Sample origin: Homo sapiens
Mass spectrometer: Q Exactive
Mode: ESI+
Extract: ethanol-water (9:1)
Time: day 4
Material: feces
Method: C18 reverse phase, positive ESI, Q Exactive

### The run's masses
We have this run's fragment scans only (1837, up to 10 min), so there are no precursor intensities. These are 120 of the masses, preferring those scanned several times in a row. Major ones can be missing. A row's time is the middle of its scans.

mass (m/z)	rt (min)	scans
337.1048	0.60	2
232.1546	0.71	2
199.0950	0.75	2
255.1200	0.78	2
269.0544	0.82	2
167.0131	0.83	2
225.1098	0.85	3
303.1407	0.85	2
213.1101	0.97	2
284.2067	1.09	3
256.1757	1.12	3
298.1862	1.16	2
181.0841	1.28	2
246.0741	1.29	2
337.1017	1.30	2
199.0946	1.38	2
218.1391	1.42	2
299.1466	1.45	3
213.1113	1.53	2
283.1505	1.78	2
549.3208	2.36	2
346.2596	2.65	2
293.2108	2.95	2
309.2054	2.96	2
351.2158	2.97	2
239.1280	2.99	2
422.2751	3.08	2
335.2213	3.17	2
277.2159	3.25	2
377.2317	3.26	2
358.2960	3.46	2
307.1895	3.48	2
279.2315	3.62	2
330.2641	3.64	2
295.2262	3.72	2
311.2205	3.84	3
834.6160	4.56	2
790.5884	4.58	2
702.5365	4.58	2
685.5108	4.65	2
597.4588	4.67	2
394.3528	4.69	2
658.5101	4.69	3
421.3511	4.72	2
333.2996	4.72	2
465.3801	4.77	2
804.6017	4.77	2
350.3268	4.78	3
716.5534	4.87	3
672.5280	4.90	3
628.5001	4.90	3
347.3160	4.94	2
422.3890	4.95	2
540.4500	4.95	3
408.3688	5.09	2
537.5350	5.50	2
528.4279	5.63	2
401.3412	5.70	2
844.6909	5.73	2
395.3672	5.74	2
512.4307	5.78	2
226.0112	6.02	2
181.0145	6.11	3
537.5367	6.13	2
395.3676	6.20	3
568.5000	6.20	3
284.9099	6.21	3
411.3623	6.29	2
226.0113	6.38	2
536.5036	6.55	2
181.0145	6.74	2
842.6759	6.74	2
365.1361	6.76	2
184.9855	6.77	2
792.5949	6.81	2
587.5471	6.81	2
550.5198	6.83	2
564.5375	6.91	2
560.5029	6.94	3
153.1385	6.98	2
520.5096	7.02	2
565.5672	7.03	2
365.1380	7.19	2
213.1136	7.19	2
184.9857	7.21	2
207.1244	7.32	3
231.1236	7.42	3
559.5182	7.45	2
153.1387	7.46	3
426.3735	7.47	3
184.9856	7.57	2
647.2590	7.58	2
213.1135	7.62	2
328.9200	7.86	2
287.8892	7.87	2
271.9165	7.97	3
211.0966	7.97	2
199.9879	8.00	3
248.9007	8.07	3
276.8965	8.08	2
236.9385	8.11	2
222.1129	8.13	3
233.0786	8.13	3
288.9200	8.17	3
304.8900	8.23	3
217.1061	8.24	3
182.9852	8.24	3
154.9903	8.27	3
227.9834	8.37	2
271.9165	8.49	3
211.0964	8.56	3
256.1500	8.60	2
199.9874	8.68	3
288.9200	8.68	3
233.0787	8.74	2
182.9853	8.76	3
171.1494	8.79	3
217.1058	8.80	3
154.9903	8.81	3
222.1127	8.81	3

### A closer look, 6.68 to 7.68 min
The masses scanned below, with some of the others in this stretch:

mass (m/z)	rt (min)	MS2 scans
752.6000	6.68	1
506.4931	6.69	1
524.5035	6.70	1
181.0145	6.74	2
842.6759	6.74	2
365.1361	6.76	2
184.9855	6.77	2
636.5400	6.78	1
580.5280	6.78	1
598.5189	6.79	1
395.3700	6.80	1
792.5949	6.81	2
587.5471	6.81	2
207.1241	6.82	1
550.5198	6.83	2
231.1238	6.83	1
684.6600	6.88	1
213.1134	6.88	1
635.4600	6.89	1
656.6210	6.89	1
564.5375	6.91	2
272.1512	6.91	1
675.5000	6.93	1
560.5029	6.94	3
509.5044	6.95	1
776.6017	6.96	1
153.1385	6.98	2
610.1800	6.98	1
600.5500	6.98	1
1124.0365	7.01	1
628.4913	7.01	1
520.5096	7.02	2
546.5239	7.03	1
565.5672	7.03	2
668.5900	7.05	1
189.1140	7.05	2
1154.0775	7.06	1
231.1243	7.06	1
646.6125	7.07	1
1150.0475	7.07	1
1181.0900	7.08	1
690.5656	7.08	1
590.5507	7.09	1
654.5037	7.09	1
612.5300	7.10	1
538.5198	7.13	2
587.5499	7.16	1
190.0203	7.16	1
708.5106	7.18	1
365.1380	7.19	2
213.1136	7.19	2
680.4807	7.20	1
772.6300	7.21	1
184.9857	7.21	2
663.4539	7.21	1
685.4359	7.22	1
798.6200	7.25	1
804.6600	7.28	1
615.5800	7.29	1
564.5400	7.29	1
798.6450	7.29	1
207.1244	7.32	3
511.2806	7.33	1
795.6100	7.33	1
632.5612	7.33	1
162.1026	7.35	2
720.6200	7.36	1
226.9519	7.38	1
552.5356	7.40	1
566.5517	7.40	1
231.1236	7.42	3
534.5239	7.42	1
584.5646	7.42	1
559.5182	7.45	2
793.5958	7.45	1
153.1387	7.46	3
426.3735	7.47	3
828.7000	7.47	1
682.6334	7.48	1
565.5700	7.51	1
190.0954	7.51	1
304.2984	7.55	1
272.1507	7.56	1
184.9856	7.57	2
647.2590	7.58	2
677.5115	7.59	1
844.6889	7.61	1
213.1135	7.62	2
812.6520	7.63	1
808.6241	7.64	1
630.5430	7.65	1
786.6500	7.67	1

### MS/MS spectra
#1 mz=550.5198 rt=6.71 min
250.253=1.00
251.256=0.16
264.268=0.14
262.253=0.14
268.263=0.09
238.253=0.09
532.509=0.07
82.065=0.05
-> Assigned ions: 264.268 C18H34N+, 250.253 C17H32N+. Ion C35H68NO3+, likely [M+H]+ of C35H67NO3; structure open. (p = 0.96) Class: Sphingolipids.

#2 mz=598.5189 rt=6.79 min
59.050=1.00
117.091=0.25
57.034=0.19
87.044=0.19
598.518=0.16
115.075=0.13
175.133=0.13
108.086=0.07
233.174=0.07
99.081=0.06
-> Candidate ion formulas, none certain: C39H68NO3+ 0.56. Under C39H68NO3+: fragments: 117.091 C6H13O2+, 59.050 C3H7O+. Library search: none.

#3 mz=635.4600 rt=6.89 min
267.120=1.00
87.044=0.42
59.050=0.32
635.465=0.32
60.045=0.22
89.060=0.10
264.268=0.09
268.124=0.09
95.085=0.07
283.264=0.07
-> Small ions: 95.085 C7H11+, 89.060 C4H9O2+, 87.044 C4H7O2+, 60.045 C2H6NO+, 59.050 C3H7O+. Formula: undetermined. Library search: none.

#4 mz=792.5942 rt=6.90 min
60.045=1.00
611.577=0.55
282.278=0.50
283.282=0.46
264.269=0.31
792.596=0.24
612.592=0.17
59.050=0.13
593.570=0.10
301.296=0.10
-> Probably HexCer 38:2;O3, C44H83NO9, as [M+Na]+. Another ion of the same compound would help confirm this. (p = 0.86)

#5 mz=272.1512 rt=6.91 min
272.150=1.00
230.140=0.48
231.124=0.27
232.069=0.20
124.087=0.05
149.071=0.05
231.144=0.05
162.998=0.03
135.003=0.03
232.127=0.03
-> Losses from the precursor: C2H2O to 230.140. Best ion formula, uncertain: C14H18N5O+. Another ion of the same compound would help confirm this. (p = 0.71)

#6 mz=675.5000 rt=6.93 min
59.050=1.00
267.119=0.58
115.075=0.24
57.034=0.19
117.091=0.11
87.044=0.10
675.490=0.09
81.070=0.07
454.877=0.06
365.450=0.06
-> Small ions: 87.044 C4H7O2+, 81.070 C6H9+, 59.050 C3H7O+, 57.034 C3H5O+. Formula: undetermined. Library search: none.

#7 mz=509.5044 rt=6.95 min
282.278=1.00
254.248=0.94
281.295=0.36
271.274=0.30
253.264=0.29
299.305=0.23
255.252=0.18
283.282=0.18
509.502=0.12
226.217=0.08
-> Likely N-[2-(tetradecanoylamino)ethyl]hexadecanamide, CCCCCCCCCCCCCCCC(=O)NCCNC(=O)CCCCCCCCCCCCC or a close isomer (C32H64N2O2, [M+H]+). (p = 0.78)

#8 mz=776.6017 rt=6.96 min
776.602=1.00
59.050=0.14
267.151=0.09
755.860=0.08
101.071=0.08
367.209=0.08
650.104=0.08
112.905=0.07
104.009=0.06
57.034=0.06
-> Composition C44H83NNaO8+; not identified further. Another ion of the same compound would help confirm this.

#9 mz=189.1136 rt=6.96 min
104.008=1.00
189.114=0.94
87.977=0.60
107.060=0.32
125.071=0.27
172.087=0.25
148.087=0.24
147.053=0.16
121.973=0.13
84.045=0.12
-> Losses from the precursor: NH3 to 172.087. Assigned product ions: 172.087 C10H10N3+, 148.087 C8H10N3+, 107.060 C6H7N2+. Best ion formula, uncertain: C10H13N4+. Much of the strong signal is not assigned to this ion.

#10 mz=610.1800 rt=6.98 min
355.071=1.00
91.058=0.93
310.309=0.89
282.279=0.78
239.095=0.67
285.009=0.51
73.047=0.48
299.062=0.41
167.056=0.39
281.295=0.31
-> Likely siloxane background ion. (p = 0.95)

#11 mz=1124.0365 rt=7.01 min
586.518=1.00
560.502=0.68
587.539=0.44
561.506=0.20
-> Best ion formula, uncertain: C72H135N2O6+. Another ion of the same compound would help confirm this. Much of the strong signal is not assigned to this ion.

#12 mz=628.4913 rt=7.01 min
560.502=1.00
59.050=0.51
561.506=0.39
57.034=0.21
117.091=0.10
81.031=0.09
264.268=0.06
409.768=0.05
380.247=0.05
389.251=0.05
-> Small ions: 59.050 C3H7O+, 57.034 C3H5O+. Formula: undetermined. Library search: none.

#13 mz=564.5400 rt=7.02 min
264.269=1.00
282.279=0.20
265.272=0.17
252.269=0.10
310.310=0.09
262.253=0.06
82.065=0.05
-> Fragments: 282.279 C18H36NO+, 264.269 C18H34N+, 252.269 C17H34N+. Ion C36H70NO3+, likely [M+H]+ of C36H69NO3; structure open. (p = 0.99) Class: Sphingolipids.

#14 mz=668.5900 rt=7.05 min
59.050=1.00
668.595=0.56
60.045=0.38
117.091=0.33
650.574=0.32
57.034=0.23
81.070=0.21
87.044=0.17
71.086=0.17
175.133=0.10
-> Small ions: 117.091 C6H13O2+, 81.070 C6H9+, 60.045 C2H6NO+, 59.050 C3H7O+, 57.034 C3H5O+. Formula: undetermined. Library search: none.

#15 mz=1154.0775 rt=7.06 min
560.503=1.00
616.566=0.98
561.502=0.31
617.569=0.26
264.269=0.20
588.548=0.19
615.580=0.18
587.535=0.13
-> Best ion formula, uncertain: C72H142N2NaO6+. Another ion of the same compound would help confirm this. Much of the strong signal is not assigned to this ion.

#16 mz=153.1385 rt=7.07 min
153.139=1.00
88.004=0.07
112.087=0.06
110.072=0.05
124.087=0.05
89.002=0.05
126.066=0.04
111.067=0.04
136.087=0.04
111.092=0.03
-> Losses from the precursor: C3H6 to 111.092. Best ion formula, uncertain: C9H17N2+. This scan alone may not settle the call.

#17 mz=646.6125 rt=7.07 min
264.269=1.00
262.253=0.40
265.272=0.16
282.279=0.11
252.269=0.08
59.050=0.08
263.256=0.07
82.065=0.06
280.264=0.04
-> Fragments: 282.279 C18H36NO+, 264.269 C18H34N+, 262.253 C18H32N+, 252.269 C17H34N+, 82.065 C5H8N+, 59.050 C3H7O+. ceramide; Cer 42:3;O2; C42H79NO3; [M+H]+. Only the total of carbons and double bonds is known.

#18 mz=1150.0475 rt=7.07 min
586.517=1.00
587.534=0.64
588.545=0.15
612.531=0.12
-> Best ion formula, uncertain: C72H138N2NaO6+. Another ion of the same compound would help confirm this. Much of the strong signal is not assigned to this ion.

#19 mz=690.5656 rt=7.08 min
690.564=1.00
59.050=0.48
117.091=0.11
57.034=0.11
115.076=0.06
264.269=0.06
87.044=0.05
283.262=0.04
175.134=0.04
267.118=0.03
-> Candidate ion formulas, none certain: C42H76NO6+ 0.70. Under C42H76NO6+: assigned product ions: 117.091 C6H13O2+, 115.076 C6H11O2+, 59.050 C3H7O+, 57.034 C3H5O+. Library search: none.

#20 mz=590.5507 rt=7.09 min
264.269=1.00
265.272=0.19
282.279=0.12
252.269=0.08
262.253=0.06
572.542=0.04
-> Fragment formulas: 282.279 C18H36NO+, 264.269 C18H34N+, 252.269 C17H34N+. Lipid: Cer 18:1;O2/20:2 (C38H71NO3, [M+H]+). Double-bond positions are not determined.

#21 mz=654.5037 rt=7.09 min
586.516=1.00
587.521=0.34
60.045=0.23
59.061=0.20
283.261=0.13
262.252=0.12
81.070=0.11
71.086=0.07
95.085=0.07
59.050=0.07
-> Small ions: 95.085 C7H11+, 81.070 C6H9+, 71.086 C5H11+, 60.045 C2H6NO+, 59.061 C2H7N2+. Formula: undetermined. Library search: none.

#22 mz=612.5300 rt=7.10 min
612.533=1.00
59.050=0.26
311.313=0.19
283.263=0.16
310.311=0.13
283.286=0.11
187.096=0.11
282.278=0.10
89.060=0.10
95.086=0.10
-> Comes out with scan 20, and together they fit one molecule, C38H71NO3, as [M+H]+ there and [M+Na]+ here. Probably Cer 38:3;O2, C38H71NO3, as [M+Na]+. Another ion of the same compound would help confirm this. (p = 0.87)

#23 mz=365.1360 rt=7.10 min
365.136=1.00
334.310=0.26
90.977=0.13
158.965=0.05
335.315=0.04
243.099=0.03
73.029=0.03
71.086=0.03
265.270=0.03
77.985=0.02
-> Composition C20H22NaO5+; not identified further. Another ion of the same compound would help confirm this.

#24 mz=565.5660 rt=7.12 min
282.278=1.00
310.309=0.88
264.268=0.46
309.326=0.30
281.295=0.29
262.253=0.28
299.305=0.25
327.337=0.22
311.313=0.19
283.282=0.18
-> Assigned product ions: 310.309 C20H40NO+, 309.326 C20H41N2+, 282.278 C18H36NO+, 264.268 C18H34N+. Likely N-[2-(hexadecanoylamino)ethyl]octadecanamide, CCCCCCCCCCCCCCCCCC(=O)NCCNC(=O)CCCCCCCCCCCCCCC or a close isomer (C36H72N2O2, [M+H]+). (p = 0.71)

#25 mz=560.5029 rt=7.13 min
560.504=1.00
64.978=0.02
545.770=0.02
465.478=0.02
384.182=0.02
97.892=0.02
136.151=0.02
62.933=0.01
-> Composition C34H67NNaO3+; not identified further. Another ion of the same compound would help confirm this.

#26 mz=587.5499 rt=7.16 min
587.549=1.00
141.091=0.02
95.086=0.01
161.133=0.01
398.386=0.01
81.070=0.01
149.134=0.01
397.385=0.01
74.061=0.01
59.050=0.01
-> Tentatively N-[2-(hexadecanoylamino)ethyl]octadecanamide, CCCCCCCCCCCCCCCCCC(=O)NCCNC(=O)CCCCCCCCCCCCCCC or a related isomer (C36H72N2O2, [M+Na]+). Another ion of the same compound would help confirm this. (p = 0.61)

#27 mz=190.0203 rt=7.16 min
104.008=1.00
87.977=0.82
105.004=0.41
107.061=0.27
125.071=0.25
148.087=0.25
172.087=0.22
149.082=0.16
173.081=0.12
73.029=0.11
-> Formula: undetermined. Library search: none.

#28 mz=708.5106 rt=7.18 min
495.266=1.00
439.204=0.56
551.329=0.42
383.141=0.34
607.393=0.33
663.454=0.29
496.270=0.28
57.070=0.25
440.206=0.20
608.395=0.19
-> Losses from the precursor: C2H7N to 663.454. Small ions: 57.070 C4H9+. Candidate ion formulas, none certain: C37H76NO7P2+ 0.24. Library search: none.

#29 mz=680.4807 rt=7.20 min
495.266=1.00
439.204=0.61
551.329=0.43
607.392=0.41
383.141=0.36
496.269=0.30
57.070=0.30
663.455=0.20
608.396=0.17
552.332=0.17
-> Losses from the precursor: NH3 to 663.455. Assigned product ions: 551.329 C34H48O4P+, 495.266 C30H40O4P+, 439.204 C26H32O4P+. [M+NH4]+ of C42H63O4P, probably Tris(2,4-di-tert-butylphenyl)phosphate, CC(C)(C)c1ccc(OP(=O)(Oc2ccc(C(C)(C)C)cc2C(C)(C)C)Oc2ccc(C(C)(C)C)cc2C(C)(C)C)c(C(C)(C)C)c1. (p = 0.86).
Ranked candidates for C42H63O4P [M+NH4]+:
86% Tris(2,4-di-tert-butylphenyl)phosphate, CC(C)(C)c1ccc(OP(=O)(Oc2ccc(C(C)(C)C)cc2C(C)(C)C)Oc2ccc(C(C)(C)C)cc2C(C)(C)C)c(C(C)(C)C)c1
14% other

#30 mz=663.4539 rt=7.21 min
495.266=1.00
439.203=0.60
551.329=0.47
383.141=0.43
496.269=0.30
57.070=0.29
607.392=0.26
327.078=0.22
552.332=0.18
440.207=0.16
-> Comes out with scan 29, and together they fit one molecule, C42H63O4P, as [M+NH4]+ there and [M+H]+ here. C42H63O4P, seen as [M+H]+. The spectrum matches Tris(2,4-di-tert-butylphenyl)phosphate, CC(C)(C)c1ccc(OP(=O)(Oc2ccc(C(C)(C)C)cc2C(C)(C)C)Oc2ccc(C(C)(C)C)cc2C(C)(C)C)c(C(C)(C)C)c1 (MSI level 2).

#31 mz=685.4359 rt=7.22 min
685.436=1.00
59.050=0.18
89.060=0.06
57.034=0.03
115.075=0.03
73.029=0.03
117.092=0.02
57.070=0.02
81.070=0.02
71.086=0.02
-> Appears at about the same time as scan 29, and the two masses fit one molecule, C42H63O4P, as [M+NH4]+ there and [M+Na]+ here. [M+Na]+ of C42H63O4P, probably Tris(2,4-di-tert-butylphenyl)phosphate, CC(C)(C)c1ccc(OP(=O)(Oc2ccc(C(C)(C)C)cc2C(C)(C)C)Oc2ccc(C(C)(C)C)cc2C(C)(C)C)c(C(C)(C)C)c1. Another ion of the same compound would help confirm this. (p = 0.80)

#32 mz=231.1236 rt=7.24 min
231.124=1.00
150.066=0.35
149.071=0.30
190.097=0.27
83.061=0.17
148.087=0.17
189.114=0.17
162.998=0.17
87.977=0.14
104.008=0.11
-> Losses from the precursor: C2H2O to 189.114. Best ion formula, uncertain: C12H15N4O+. This spectrum alone may not be enough to confirm it. (p = 0.81)

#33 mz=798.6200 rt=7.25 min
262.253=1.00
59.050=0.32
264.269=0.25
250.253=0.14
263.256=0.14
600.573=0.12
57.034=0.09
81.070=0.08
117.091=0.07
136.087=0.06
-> Small ions: 81.070 C6H9+, 59.050 C3H7O+, 57.034 C3H5O+. Formula: undetermined. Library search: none.

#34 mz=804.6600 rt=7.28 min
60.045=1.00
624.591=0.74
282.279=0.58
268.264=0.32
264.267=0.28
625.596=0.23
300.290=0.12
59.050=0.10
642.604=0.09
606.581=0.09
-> Small ions: 60.045 C2H6NO+, 59.050 C3H7O+. Formula: undetermined. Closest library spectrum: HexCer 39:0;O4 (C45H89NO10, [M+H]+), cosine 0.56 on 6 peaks; too weak to name it. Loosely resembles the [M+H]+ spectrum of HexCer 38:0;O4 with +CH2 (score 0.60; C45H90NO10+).

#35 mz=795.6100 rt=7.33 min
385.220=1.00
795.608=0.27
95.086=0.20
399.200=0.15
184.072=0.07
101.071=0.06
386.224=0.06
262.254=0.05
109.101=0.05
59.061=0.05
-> Small ions: 109.101 C8H13+, 101.071 C4H9N2O+, 95.086 C7H11+, 59.061 C2H7N2+. Formula: undetermined. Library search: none.

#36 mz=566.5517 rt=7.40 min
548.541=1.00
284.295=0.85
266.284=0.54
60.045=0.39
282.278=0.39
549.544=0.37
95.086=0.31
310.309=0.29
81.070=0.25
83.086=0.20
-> Peaks explained: 548.541 C36H70NO2+, 284.295 C18H38NO+, 266.284 C18H36N+. Composition C36H72NO3+; not identified further. (p = 0.99)

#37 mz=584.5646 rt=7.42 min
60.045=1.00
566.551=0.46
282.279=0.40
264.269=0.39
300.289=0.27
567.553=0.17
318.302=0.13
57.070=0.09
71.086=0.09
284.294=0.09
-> Peaks explained: 566.551 C36H72NO3+, 282.279 C18H36NO+, 264.269 C18H34N+, 60.045 C2H6NO+. Ion C36H74NO4+, likely [M+H]+ of C36H73NO4; structure open. (p = 0.99)

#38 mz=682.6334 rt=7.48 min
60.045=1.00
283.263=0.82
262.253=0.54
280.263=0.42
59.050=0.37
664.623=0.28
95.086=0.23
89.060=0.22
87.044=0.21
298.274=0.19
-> Fragment formulas: 283.263 C18H35O2+, 60.045 C2H6NO+. Composition C42H84NO5+; not identified further. (p = 1.00)

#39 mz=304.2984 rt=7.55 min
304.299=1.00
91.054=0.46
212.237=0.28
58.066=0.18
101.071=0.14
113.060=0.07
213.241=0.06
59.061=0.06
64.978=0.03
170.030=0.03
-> Fragments: 212.237 C14H30N+, 91.054 C7H7+, 58.066 C3H8N+. Benzododecinium, CCCCCCCCCCCC[N+](C)(C)Cc1ccccc1 or a close isomer (C21H38N, [M]+). (p = 0.97)

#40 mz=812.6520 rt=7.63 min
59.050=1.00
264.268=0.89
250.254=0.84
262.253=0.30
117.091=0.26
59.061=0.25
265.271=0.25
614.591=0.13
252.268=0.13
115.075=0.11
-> Assigned product ions: 264.268 C18H34N+, 250.254 C17H32N+, 59.050 C3H7O+. Best ion formula, uncertain: C47H91NO7P+. (p = 0.58)

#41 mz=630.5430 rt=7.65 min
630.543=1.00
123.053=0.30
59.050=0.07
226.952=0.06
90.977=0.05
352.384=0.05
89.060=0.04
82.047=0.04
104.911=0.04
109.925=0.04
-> Composition C38H73NNaO4+; not identified further. Another ion of the same compound would help confirm this. (p = 0.96)

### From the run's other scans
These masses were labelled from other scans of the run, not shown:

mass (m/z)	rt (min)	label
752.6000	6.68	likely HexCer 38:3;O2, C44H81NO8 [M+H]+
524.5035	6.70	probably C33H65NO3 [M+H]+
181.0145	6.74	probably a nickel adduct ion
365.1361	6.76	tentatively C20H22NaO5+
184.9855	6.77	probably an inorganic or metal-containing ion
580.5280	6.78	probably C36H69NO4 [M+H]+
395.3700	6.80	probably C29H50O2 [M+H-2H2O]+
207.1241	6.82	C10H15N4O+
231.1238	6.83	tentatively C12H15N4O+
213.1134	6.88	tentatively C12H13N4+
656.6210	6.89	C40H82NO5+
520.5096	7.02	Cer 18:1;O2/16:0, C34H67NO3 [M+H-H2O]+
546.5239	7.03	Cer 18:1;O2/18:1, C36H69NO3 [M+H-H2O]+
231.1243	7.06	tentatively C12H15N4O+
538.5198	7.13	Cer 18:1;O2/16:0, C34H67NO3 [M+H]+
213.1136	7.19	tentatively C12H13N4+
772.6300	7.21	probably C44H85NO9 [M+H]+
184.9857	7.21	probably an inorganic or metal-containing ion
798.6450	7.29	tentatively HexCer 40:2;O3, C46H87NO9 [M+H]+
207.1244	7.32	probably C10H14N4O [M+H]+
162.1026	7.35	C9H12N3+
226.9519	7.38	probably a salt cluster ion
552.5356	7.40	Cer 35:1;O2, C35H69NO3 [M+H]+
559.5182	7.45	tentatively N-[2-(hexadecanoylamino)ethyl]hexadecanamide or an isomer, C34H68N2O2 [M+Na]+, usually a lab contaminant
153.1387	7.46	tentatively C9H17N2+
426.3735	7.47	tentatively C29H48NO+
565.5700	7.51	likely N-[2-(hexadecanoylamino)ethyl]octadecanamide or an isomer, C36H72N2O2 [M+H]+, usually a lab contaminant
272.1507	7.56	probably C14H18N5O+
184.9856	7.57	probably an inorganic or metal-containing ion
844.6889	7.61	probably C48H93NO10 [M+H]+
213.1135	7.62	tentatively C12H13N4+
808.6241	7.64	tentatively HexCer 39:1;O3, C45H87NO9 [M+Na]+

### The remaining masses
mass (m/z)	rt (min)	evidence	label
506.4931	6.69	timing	probably [M+H-H2O]+ of the molecule that gives 524.5035 (C33H65NO3)
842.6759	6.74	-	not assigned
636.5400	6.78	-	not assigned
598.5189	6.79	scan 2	not assigned
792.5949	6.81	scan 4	likely HexCer 38:2;O3, C44H83NO9 [M+Na]+
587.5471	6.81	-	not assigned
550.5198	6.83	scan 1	probably C35H67NO3 [M+H]+
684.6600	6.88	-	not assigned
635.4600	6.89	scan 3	not assigned
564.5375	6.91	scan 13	probably C36H69NO3 [M+H]+
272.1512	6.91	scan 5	tentatively C14H18N5O+
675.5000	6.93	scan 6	not assigned
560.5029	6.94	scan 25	probably C34H67NNaO3+
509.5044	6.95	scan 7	likely N-[2-(tetradecanoylamino)ethyl]hexadecanamide or an isomer, C32H64N2O2 [M+H]+, usually a lab contaminant
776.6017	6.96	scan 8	probably C44H83NNaO8+
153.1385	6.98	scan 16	tentatively C9H17N2+
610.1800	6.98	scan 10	probably a siloxane background ion
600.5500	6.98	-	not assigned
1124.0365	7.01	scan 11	tentatively C72H135N2O6+ (the spectrum may be mixed)
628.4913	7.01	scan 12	not assigned
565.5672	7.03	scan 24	likely N-[2-(hexadecanoylamino)ethyl]octadecanamide or an isomer, C36H72N2O2 [M+H]+, usually a lab contaminant
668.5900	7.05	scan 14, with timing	probably [M+Na]+ of the molecule that gives 646.6125 (Cer 42:3;O2)
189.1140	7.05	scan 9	tentatively C10H13N4+ (the spectrum may be mixed)
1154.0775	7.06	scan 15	tentatively C72H142N2NaO6+ (the spectrum may be mixed)
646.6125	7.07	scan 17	Cer 42:3;O2, C42H79NO3 [M+H]+
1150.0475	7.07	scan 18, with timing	probably [2M+Na]+ of the molecule that gives 546.5239 (Cer 18:1;O2/18:1)
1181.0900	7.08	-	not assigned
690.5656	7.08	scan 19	not assigned
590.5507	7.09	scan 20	Cer 18:1;O2/20:2, C38H71NO3 [M+H]+
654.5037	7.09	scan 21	not assigned
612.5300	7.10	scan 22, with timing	probably [M+Na]+ of the molecule that gives 590.5507 (Cer 18:1;O2/20:2)
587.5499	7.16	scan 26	tentatively N-[2-(hexadecanoylamino)ethyl]octadecanamide or an isomer, C36H72N2O2 [M+Na]+, usually a lab contaminant
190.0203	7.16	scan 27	not assigned
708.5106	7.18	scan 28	not assigned
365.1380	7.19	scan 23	probably C20H22NaO5+
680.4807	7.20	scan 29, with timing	probably [M+NH4]+ of the molecule that gives 663.4539 (putatively Tris(2,4-di-tert-butylphenyl)phosphate), usually a lab contaminant
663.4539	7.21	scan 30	putatively Tris(2,4-di-tert-butylphenyl)phosphate, C42H63O4P [M+H]+, usually a lab contaminant
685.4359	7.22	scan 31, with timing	probably [M+Na]+ of the molecule that gives 663.4539 (putatively Tris(2,4-di-tert-butylphenyl)phosphate), usually a lab contaminant
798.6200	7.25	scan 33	not assigned
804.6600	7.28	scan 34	not assigned
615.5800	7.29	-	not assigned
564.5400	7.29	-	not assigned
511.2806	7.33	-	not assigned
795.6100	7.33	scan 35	not assigned
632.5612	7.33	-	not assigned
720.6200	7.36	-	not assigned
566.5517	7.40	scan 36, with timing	probably [M+H-H2O]+ of the molecule that gives 584.5646 (C36H73NO4)
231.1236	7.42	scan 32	tentatively C12H15N4O+
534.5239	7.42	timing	probably [M+H-H2O]+ of the molecule that gives 552.5356 (Cer 35:1;O2)
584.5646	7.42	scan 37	probably C36H73NO4 [M+H]+
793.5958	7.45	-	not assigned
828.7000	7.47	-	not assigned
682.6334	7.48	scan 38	C42H84NO5+
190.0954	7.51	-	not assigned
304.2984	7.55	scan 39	Benzododecinium or an isomer, C21H38N [M]+, usually a lab contaminant
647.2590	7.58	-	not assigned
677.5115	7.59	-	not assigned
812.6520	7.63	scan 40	tentatively C47H91NO7P+
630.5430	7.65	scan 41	probably C38H73NNaO4+
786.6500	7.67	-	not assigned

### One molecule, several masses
- At 6.70 min, 2 masses probably come from one molecule, C33H65NO3: 524.5035 [M+H]+ and 506.4931 [M+H-H2O]+.
- At 7.03 min, 2 masses probably come from one molecule, Cer 18:1;O2/18:1 (C36H69NO3): 546.5239 [M+H-H2O]+ and 1150.0475 [2M+Na]+.
- At 7.07 min, 2 masses probably come from one molecule, Cer 42:3;O2 (C42H79NO3): 646.6125 [M+H]+ and 668.5900 [M+Na]+.
- At 7.09 min, 2 masses probably come from one molecule, Cer 18:1;O2/20:2 (C38H71NO3): 590.5507 [M+H]+ and 612.5300 [M+Na]+.
- At 7.21 min, 3 masses probably come from one molecule, putatively Tris(2,4-di-tert-butylphenyl)phosphate (C42H63O4P), usually a lab contaminant: 663.4539 [M+H]+, 685.4359 [M+Na]+ and 680.4807 [M+NH4]+.
- At 7.40 min, 2 masses probably come from one molecule, Cer 35:1;O2 (C35H69NO3): 552.5356 [M+H]+ and 534.5239 [M+H-H2O]+.
- At 7.42 min, 2 masses probably come from one molecule, C36H73NO4: 584.5646 [M+H]+ and 566.5517 [M+H-H2O]+.